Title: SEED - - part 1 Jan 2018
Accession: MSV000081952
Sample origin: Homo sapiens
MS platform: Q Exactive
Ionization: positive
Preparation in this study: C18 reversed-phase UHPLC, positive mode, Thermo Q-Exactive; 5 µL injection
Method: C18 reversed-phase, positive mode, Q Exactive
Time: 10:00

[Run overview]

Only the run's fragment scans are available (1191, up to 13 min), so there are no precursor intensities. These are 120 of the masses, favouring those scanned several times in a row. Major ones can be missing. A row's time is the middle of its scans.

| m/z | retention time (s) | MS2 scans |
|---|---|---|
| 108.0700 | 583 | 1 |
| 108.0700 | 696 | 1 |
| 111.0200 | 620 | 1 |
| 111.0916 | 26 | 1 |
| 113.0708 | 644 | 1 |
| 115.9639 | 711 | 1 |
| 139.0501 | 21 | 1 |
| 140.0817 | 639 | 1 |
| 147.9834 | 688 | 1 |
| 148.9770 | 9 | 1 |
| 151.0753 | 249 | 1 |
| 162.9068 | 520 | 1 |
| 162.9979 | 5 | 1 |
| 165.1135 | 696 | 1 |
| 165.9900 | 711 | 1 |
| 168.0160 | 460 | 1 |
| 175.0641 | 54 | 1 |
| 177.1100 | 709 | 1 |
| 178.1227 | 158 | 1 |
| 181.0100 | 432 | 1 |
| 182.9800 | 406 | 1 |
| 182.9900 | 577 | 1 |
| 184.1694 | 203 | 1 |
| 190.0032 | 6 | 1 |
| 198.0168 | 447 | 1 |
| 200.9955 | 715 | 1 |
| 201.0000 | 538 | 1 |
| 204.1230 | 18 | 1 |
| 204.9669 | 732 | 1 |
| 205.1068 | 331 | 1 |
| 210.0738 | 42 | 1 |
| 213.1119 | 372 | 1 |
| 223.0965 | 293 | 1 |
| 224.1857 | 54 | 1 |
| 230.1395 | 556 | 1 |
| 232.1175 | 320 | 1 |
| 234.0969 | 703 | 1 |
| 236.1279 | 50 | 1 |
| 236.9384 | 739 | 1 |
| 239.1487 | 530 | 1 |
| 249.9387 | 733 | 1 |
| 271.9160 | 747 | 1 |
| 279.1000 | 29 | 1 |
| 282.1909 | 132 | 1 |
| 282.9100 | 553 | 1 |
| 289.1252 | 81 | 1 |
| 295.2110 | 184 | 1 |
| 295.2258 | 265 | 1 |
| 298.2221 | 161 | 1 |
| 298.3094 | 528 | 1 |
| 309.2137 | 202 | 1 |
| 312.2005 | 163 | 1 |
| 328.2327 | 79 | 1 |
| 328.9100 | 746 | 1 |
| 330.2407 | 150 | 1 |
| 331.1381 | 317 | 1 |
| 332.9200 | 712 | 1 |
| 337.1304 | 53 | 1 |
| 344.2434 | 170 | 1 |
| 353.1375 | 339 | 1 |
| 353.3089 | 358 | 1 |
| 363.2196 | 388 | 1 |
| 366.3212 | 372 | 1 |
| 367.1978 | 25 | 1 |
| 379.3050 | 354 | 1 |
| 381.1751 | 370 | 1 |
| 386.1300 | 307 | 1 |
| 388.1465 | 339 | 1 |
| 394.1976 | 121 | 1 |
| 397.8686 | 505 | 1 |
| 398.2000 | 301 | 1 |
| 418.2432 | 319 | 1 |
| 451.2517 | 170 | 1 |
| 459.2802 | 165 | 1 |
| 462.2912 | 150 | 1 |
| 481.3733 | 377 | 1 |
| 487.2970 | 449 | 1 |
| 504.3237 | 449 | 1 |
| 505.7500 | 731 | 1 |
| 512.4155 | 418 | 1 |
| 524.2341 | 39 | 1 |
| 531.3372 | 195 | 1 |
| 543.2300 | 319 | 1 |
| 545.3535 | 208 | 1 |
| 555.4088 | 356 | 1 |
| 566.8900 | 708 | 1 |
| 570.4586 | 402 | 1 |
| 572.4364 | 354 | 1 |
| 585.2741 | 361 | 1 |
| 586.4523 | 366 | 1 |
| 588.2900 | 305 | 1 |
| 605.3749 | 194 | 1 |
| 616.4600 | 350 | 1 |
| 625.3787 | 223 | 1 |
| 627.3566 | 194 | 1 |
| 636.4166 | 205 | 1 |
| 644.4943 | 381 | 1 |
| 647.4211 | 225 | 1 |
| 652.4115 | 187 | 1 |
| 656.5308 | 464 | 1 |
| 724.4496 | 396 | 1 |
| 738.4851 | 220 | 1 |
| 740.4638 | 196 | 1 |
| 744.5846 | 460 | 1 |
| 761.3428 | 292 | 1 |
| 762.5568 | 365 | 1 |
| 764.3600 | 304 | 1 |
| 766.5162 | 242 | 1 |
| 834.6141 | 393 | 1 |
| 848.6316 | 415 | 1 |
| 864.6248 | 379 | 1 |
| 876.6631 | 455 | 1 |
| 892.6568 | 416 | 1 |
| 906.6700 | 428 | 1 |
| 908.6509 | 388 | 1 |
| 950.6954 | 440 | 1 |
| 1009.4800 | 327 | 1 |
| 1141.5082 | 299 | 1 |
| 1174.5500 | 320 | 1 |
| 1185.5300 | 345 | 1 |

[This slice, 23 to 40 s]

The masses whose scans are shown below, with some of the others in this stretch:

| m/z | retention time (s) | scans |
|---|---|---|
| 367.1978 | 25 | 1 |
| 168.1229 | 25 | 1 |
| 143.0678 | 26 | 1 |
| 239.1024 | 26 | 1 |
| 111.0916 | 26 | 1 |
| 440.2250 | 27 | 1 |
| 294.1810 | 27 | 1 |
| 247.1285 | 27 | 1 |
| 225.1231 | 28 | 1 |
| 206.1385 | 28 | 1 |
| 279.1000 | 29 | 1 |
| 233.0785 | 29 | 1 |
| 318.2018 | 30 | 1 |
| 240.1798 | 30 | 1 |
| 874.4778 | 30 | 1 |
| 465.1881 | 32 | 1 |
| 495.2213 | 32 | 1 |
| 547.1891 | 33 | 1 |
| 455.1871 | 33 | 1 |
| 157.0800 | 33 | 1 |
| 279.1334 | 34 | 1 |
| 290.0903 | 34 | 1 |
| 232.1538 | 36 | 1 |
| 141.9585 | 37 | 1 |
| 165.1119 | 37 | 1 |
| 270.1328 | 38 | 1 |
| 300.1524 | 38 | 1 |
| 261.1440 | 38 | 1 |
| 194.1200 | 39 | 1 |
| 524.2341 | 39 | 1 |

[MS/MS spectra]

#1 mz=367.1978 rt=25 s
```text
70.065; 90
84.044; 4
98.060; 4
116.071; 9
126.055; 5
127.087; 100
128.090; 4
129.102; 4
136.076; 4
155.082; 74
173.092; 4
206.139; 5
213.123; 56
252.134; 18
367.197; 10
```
Tentatively NCC(=O)N1CCCC1C(=O)N1CCCC1C(=O)N1CCCC1C(=O)O or a related isomer (C17H26N4O5, [M+H]+). Class: Polypeptides.
Peak assignments:
  70.065 C4H8N+
  98.060 C5H8NO+
  116.071 C5H10NO2+
  126.055 C6H8NO2+
  127.087 C6H11N2O+
  155.082 C7H11N2O2+
  173.092 C7H13N2O3+
  206.139 C9H20NO4+
  213.123 C10H17N2O3+
  252.134 C12H18N3O3+
  367.197 C17H27N4O5+ precursor

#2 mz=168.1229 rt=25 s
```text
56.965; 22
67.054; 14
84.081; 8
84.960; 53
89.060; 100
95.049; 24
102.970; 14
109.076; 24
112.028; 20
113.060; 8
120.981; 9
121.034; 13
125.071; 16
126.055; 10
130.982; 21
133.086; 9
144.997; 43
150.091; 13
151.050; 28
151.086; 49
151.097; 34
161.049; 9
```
Ion C6H18NO4+, likely [M+NH4]+ of C6H14O4; structure open. Much of the strong signal is not assigned to this ion.

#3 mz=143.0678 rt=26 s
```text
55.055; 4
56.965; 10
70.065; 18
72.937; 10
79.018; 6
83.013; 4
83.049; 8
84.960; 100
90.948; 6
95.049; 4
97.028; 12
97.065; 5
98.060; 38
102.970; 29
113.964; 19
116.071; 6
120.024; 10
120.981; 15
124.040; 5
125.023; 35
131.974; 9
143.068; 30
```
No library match. No confident formula. Fragments with one fitting formula: 98.060 C5H8NO+, 97.028 C5H5O2+, 70.065 C4H8N+.

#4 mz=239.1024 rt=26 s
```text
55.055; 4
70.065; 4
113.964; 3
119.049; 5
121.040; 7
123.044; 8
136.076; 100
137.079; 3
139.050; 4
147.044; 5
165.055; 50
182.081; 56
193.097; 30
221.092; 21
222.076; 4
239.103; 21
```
[M+H]+, C11H14N2O4, NCC(=O)NC(Cc1ccc(O)cc1)C(=O)O, Gly-Tyr [level 2] Regioisomers cannot be ruled out by MS2. Class: Organic acids and derivatives / Carboxylic acids and derivatives.
Peak assignments:
  119.049 C8H7O+
  123.044 C7H7O2+
  136.076 C8H10NO+ tyrosine immonium
  147.044 C9H7O2+
  165.055 C9H9O3+ (*C(Cc1ccc(O)cc1)C(=O)O)
  182.081 C9H12NO3+ (*NC(Cc1ccc(O)cc1)C(=O)O)
  193.097 C10H13N2O2+
  239.103 C11H15N2O4+ precursor

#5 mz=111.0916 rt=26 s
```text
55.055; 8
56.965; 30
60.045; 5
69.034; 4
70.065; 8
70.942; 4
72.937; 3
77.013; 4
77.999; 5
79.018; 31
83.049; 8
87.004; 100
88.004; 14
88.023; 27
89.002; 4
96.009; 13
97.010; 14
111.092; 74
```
Tentative composition C6H11N2+. Much of the strong signal is not assigned to this ion.

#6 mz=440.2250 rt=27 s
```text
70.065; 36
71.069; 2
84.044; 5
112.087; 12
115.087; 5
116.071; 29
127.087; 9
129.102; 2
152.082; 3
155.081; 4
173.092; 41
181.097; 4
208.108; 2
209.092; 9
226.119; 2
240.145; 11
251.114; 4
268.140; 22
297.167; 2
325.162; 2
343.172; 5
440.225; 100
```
Ion C18H30N7O6+, likely [M+H]+ of C18H29N7O6; structure open. Class: Polypeptides.
Ranked candidates for C18H29N7O6 [M+H]+:
  N=C(N)NCCCC(NC(=O)C1CCC(=O)N1)C(=O)NCC(=O)N1CCCC1C(=O)O (in silico), p=0.21
  not listed, p=0.79
Peak assignments:
  70.065 C4H8N+
  84.044 C4H6NO+
  112.087 C5H10N3+
  115.087 C5H11N2O+
  116.071 C5H10NO2+
  127.087 C6H11N2O+
  129.102 C6H13N2O+
  152.082 C7H10N3O+
  155.081 C7H11N2O2+
  173.092 C7H13N2O3+
  181.097 C9H13N2O2+
  208.108 C10H14N3O2+
  209.092 C10H13N2O3+
  226.119 C10H16N3O3+
  251.114 C11H15N4O3+
  268.140 C11H18N5O3+
  297.167 C12H21N6O3+
  325.162 C13H21N6O4+
  343.172 C13H23N6O5+
  440.225 C18H30N7O6+ precursor

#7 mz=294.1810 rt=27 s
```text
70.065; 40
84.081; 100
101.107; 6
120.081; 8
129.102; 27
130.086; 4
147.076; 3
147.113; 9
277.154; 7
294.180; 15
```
Tentatively Lysylphenylalanine, NCCCCC(N)C(=O)NC(Cc1ccccc1)C(=O)O or a related isomer (C15H23N3O3, [M+H]+). Class: Carboxylic acids and derivatives.
Peak assignments:
  70.065 C4H8N+
  84.081 C5H10N+
  101.107 C5H13N2+
  120.081 C8H10N+
  129.102 C6H13N2O+
  147.113 C6H15N2O2+
  277.154 C15H21N2O3+
  294.180 C15H24N3O3+ precursor

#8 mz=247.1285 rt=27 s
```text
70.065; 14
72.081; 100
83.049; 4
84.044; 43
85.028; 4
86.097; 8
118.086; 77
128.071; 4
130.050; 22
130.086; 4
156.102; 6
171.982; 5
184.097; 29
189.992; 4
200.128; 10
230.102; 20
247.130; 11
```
Tentatively gamma-glutamylvaline, CC(C)C(NC(=O)CCC(N)C(=O)O)C(=O)O (C10H18N2O5, [M+H]+). Class: Carboxylic acids and derivatives.
Ranked candidates for C10H18N2O5 [M+H]+:
  gamma-glutamylvaline, CC(C)C(NC(=O)CCC(N)C(=O)O)C(=O)O, p=0.69
  2-amino-5-[[(1S)-1-carboxybutyl]amino]-5-oxopentanoic acid, CCCC(NC(=O)CCC(N)C(=O)O)C(=O)O, p=0.04
  not listed, p=0.27
Peak assignments:
  70.065 C4H8N+
  72.081 C4H10N+
  83.049 C5H7O+
  84.044 C4H6NO+
  86.097 C5H12N+
  118.086 C5H12NO2+
  128.071 C6H10NO2+
  130.050 C5H8NO3+
  130.086 C6H12NO2+
  156.102 C8H14NO2+
  184.097 C9H14NO3+
  230.102 C10H16NO5+
  247.130 C10H19N2O5+ precursor

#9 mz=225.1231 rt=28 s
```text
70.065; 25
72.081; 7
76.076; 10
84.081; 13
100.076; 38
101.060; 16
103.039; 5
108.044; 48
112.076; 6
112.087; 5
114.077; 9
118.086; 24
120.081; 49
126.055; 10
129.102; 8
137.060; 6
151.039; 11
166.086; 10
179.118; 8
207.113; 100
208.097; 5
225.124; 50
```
Ion C11H17N2O3+, likely [M+H]+ of C11H16N2O3; structure open.
Peak assignments:
  70.065 C4H8N+
  72.081 C4H10N+
  76.076 C3H10NO+
  84.081 C5H10N+
  100.076 C5H10NO+
  101.060 C5H9O2+
  103.039 C4H7O3+
  108.044 C6H6NO+
  112.076 C6H10NO+
  118.086 C5H12NO2+
  120.081 C8H10N+
  126.055 C6H8NO2+
  129.102 C6H13N2O+
  137.060 C8H9O2+
  151.039 C8H7O3+
  166.086 C9H12NO2+
  179.118 C10H15N2O+
  207.113 C11H15N2O2+
  208.097 C11H14NO3+
  225.124 C11H17N2O3+ precursor

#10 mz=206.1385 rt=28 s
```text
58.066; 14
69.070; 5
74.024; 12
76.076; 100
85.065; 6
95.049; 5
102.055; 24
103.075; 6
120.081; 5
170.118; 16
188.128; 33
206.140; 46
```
[M+H]+, C9H19NO4, CC(C)(CO)C(O)C(=O)NCCCO, Dexpanthenol [level 2] No standard was run, so an isomer is possible. Compound class: Fatty Acyls.
Peak assignments:
  58.066 C3H8N+
  69.070 C5H9+
  74.024 C2H4NO2+
  76.076 C3H10NO+
  85.065 C5H9O+
  95.049 C6H7O+
  102.055 C4H8NO2+ (*C(=O)NCCCO)
  103.075 C5H11O2+ (*C(O)C(C)(C)CO)
  170.118 C9H16NO2+
  188.128 C9H18NO3+
  206.140 C9H20NO4+ precursor

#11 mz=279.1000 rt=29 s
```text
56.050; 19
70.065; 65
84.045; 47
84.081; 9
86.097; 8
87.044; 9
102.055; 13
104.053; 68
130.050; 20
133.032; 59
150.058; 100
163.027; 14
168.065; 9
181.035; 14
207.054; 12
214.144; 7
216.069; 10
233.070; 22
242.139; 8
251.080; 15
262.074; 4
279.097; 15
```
Tentative: gamma-Glutamylmethionine (C10H18N2O5S, [M+H]+), CSCCC(NC(=O)CCC(N)C(=O)O)C(=O)O, or a close isomer. Compound class: Carboxylic acids and derivatives.
Peak assignments:
  56.050 C3H6N+
  84.045 C4H6NO+
  102.055 C4H8NO2+
  104.053 C4H10NS+
  130.050 C5H8NO3+
  133.032 C5H9O2S+
  150.058 C5H12NO2S+
  168.065 C8H10NO3+
  216.069 C9H14NO3S+
  262.074 C10H16NO5S+

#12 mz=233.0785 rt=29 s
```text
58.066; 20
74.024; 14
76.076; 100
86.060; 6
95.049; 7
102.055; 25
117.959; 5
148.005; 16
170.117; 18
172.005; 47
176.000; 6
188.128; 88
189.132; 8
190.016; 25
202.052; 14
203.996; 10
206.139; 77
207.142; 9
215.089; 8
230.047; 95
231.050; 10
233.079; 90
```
Tentative composition C11H14NaO4+. This ion alone may not settle the call. Much of the strong signal is not assigned to this ion.

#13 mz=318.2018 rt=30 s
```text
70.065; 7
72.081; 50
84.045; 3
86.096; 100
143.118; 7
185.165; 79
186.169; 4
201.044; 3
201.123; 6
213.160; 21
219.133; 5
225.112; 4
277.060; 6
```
Ion C14H28N3O5+, likely [M+H]+ of C14H27N3O5; structure open. Class: Polypeptides.
Ranked candidates for C14H27N3O5 [M+H]+:
  Val-Ile-Ser, CCC(C)C(NC(=O)C(N)C(C)C)C(=O)NC(CO)C(=O)O, p=0.13
  Val-Leu-Ser, CC(C)CC(NC(=O)C(N)C(C)C)C(=O)NC(CO)C(=O)O, p=0.06
  Ile-Val-Ser, CCC(C)C(N)C(=O)NC(C(=O)NC(CO)C(=O)O)C(C)C, p=0.06
  Leu-Val-Ser, CC(C)CC(N)C(=O)NC(C(=O)NC(CO)C(=O)O)C(C)C, p=0.03
  not listed, p=0.72
Peak assignments:
  70.065 C4H8N+
  72.081 C4H10N+
  86.096 C5H12N+
  143.118 C7H15N2O+
  185.165 C10H21N2O+
  201.123 C9H17N2O3+
  213.160 C11H21N2O2+
  219.133 C9H19N2O4+
  225.112 C12H17O4+

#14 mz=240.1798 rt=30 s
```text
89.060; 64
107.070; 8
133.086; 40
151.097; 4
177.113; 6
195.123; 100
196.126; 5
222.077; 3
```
[M+NH4]+ of C10H22O5, probably 3,6,9,12-Tetraoxatetradecan-1-ol, CCOCCOCCOCCOCCO. Class: Organooxygen compounds.
Ranked candidates for C10H22O5 [M+NH4]+:
  3,6,9,12-Tetraoxatetradecan-1-ol, CCOCCOCCOCCOCCO, p=0.73
  not listed, p=0.27
Peak assignments:
  89.060 C4H9O2+
  107.070 C4H11O3+ (*OCCOCCO)
  151.097 C6H15O4+ (*OCCOCCOCCO)
  195.123 C8H19O5+

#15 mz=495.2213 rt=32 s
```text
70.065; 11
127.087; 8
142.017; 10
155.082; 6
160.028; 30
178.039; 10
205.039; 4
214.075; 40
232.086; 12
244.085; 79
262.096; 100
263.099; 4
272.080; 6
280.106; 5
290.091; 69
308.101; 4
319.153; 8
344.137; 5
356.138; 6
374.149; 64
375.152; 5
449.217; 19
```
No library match. No confident formula. Losses from the precursor: CH2O2 to 449.217. Fragments with one fitting formula: 155.082 C7H11N2O2+, 127.087 C6H11N2O+, 70.065 C4H8N+.

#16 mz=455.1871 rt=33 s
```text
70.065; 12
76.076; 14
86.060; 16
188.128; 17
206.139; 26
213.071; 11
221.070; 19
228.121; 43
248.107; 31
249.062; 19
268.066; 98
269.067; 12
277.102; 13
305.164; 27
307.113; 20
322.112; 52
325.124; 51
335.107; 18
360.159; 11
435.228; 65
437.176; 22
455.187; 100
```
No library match. No confident formula. Losses from the precursor: H2O to 437.176. Fragments with one fitting formula: 86.060 C4H8NO+, 76.076 C3H10NO+, 70.065 C4H8N+.

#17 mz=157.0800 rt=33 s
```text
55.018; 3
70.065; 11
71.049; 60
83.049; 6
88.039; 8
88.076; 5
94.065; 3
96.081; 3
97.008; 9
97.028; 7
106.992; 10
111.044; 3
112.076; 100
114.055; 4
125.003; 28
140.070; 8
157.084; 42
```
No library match. No confident formula. Fragments with one fitting formula: 70.065 C4H8N+.

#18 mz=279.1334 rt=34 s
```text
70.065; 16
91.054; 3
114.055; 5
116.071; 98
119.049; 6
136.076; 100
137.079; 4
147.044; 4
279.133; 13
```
Putatively tyrosyl-proline (C14H18N2O4, [M+H]+): NC(Cc1ccc(O)cc1)C(=O)N1CCCC1C(=O)O. Compound class: Organic acids and derivatives > Carboxylic acids and derivatives.
Peak assignments:
  70.065 C4H8N+ pyrrolinium (proline/pyrrolidine immonium)
  91.054 C7H7+ benzyl/tropylium
  114.055 C5H8NO2+ (*N1CCCC1C(=O)O)
  116.071 C5H10NO2+ (*N1CCCC1C(=O)O)
  119.049 C8H7O+
  136.076 C8H10NO+ tyrosine immonium
  147.044 C9H7O2+
  279.133 C14H19N2O4+ precursor

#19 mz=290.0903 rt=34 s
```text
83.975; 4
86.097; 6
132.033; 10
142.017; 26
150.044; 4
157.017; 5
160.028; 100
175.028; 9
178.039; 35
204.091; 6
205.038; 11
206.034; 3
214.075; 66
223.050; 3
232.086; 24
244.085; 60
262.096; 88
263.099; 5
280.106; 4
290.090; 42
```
Likely metal adduct ion.

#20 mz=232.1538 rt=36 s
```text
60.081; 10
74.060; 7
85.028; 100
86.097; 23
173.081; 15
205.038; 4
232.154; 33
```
Fragments are those of a acylcarnitine. Mass fits CAR 4:0, C11H21NO4, as [M+H]+.
Peak assignments:
  60.081 C3H10N+
  74.060 C3H8NO+
  85.028 C4H5O2+
  86.097 C5H12N+
  173.081 C8H13O4+
  232.154 C11H22NO4+ precursor

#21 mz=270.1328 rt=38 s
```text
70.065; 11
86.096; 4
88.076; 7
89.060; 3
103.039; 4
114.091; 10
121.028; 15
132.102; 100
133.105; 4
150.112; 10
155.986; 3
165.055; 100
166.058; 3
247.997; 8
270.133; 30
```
Ion C13H20NO5+, likely [M+H]+ of C13H19NO5; structure open. Class: Benzene and substituted derivatives.
Peak assignments:
  70.065 C4H8N+
  88.076 C4H10NO+
  114.091 C6H12NO+
  121.028 C7H5O2+
  132.102 C6H14NO2+
  150.112 C6H16NO3+
  165.055 C9H9O3+
  270.133 C13H20NO5+ precursor

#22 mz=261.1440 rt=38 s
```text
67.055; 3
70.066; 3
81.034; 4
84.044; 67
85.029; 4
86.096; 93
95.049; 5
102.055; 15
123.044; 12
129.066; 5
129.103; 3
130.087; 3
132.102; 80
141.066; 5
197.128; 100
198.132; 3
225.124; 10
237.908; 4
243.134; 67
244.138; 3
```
Ion C11H21N2O5+, likely [M+H]+ of C11H20N2O5; structure open. Class: Carboxylic acids and derivatives.
Ranked candidates for C11H20N2O5 [M+H]+:
  glutamylisoleucine, CCC(C)C(NC(=O)C(N)CCC(=O)O)C(=O)O, p=0.43
  Glu-Leu, CC(C)CC(NC(=O)C(N)CCC(=O)O)C(=O)O, p=0.03
  gamma-Glu-Ile, CCC(C)C(NC(=O)CCC(N)C(=O)O)C(=O)O, p=0.03
  not listed, p=0.51
Peak assignments:
  84.044 C4H6NO+
  85.029 C4H5O2+
  86.096 C5H12N+
  95.049 C6H7O+
  102.055 C4H8NO2+
  123.044 C7H7O2+
  129.066 C5H9N2O2+
  132.102 C6H14NO2+
  141.066 C6H9N2O2+
  197.128 C10H17N2O2+
  225.124 C11H17N2O3+
  243.134 C11H19N2O4+

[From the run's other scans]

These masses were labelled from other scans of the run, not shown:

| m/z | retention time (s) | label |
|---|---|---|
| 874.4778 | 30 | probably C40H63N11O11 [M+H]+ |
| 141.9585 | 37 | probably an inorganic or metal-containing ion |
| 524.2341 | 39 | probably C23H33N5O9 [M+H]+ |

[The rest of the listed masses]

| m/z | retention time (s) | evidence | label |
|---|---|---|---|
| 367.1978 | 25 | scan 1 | tentatively NCC(=O)N1CCCC1C(=O)N1CCCC1C(=O)N1CCCC1C(=O)O or an isomer, C17H26N4O5 [M+H]+ |
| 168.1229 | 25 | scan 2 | probably C6H14O4 [M+NH4]+ (the spectrum may be mixed) |
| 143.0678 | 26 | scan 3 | not assigned |
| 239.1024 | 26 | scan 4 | putatively Gly-Tyr, C11H14N2O4 [M+H]+ |
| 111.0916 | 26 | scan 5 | tentatively C6H11N2+ (the spectrum may be mixed) |
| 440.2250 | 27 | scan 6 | probably C18H29N7O6 [M+H]+ |
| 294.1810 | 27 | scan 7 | tentatively Lysylphenylalanine or an isomer, C15H23N3O3 [M+H]+ |
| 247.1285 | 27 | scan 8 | tentatively gamma-glutamylvaline, C10H18N2O5 [M+H]+ |
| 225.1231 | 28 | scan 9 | probably C11H16N2O3 [M+H]+ |
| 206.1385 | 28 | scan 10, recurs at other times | putatively Dexpanthenol, C9H19NO4 [M+H]+ (perhaps background, or a peak's tail) |
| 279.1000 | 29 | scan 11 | tentatively gamma-Glutamylmethionine or an isomer, C10H18N2O5S [M+H]+ |
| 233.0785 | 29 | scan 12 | tentatively C11H14NaO4+ (the spectrum may be mixed) |
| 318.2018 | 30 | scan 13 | probably C14H27N3O5 [M+H]+ |
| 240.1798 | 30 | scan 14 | likely 3,6,9,12-Tetraoxatetradecan-1-ol, C10H22O5 [M+NH4]+, usually a lab contaminant |
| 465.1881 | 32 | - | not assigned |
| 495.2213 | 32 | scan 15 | not assigned |
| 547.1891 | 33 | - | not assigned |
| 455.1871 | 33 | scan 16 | not assigned |
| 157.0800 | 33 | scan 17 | not assigned |
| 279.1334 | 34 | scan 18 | putatively tyrosyl-proline, C14H18N2O4 [M+H]+ |
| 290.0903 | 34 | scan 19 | probably a metal adduct ion |
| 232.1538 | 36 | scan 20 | CAR 4:0, C11H21NO4 [M+H]+ |
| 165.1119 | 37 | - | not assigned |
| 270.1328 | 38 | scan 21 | probably C13H19NO5 [M+H]+ |
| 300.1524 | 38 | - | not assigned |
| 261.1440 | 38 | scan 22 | probably C11H20N2O5 [M+H]+ |
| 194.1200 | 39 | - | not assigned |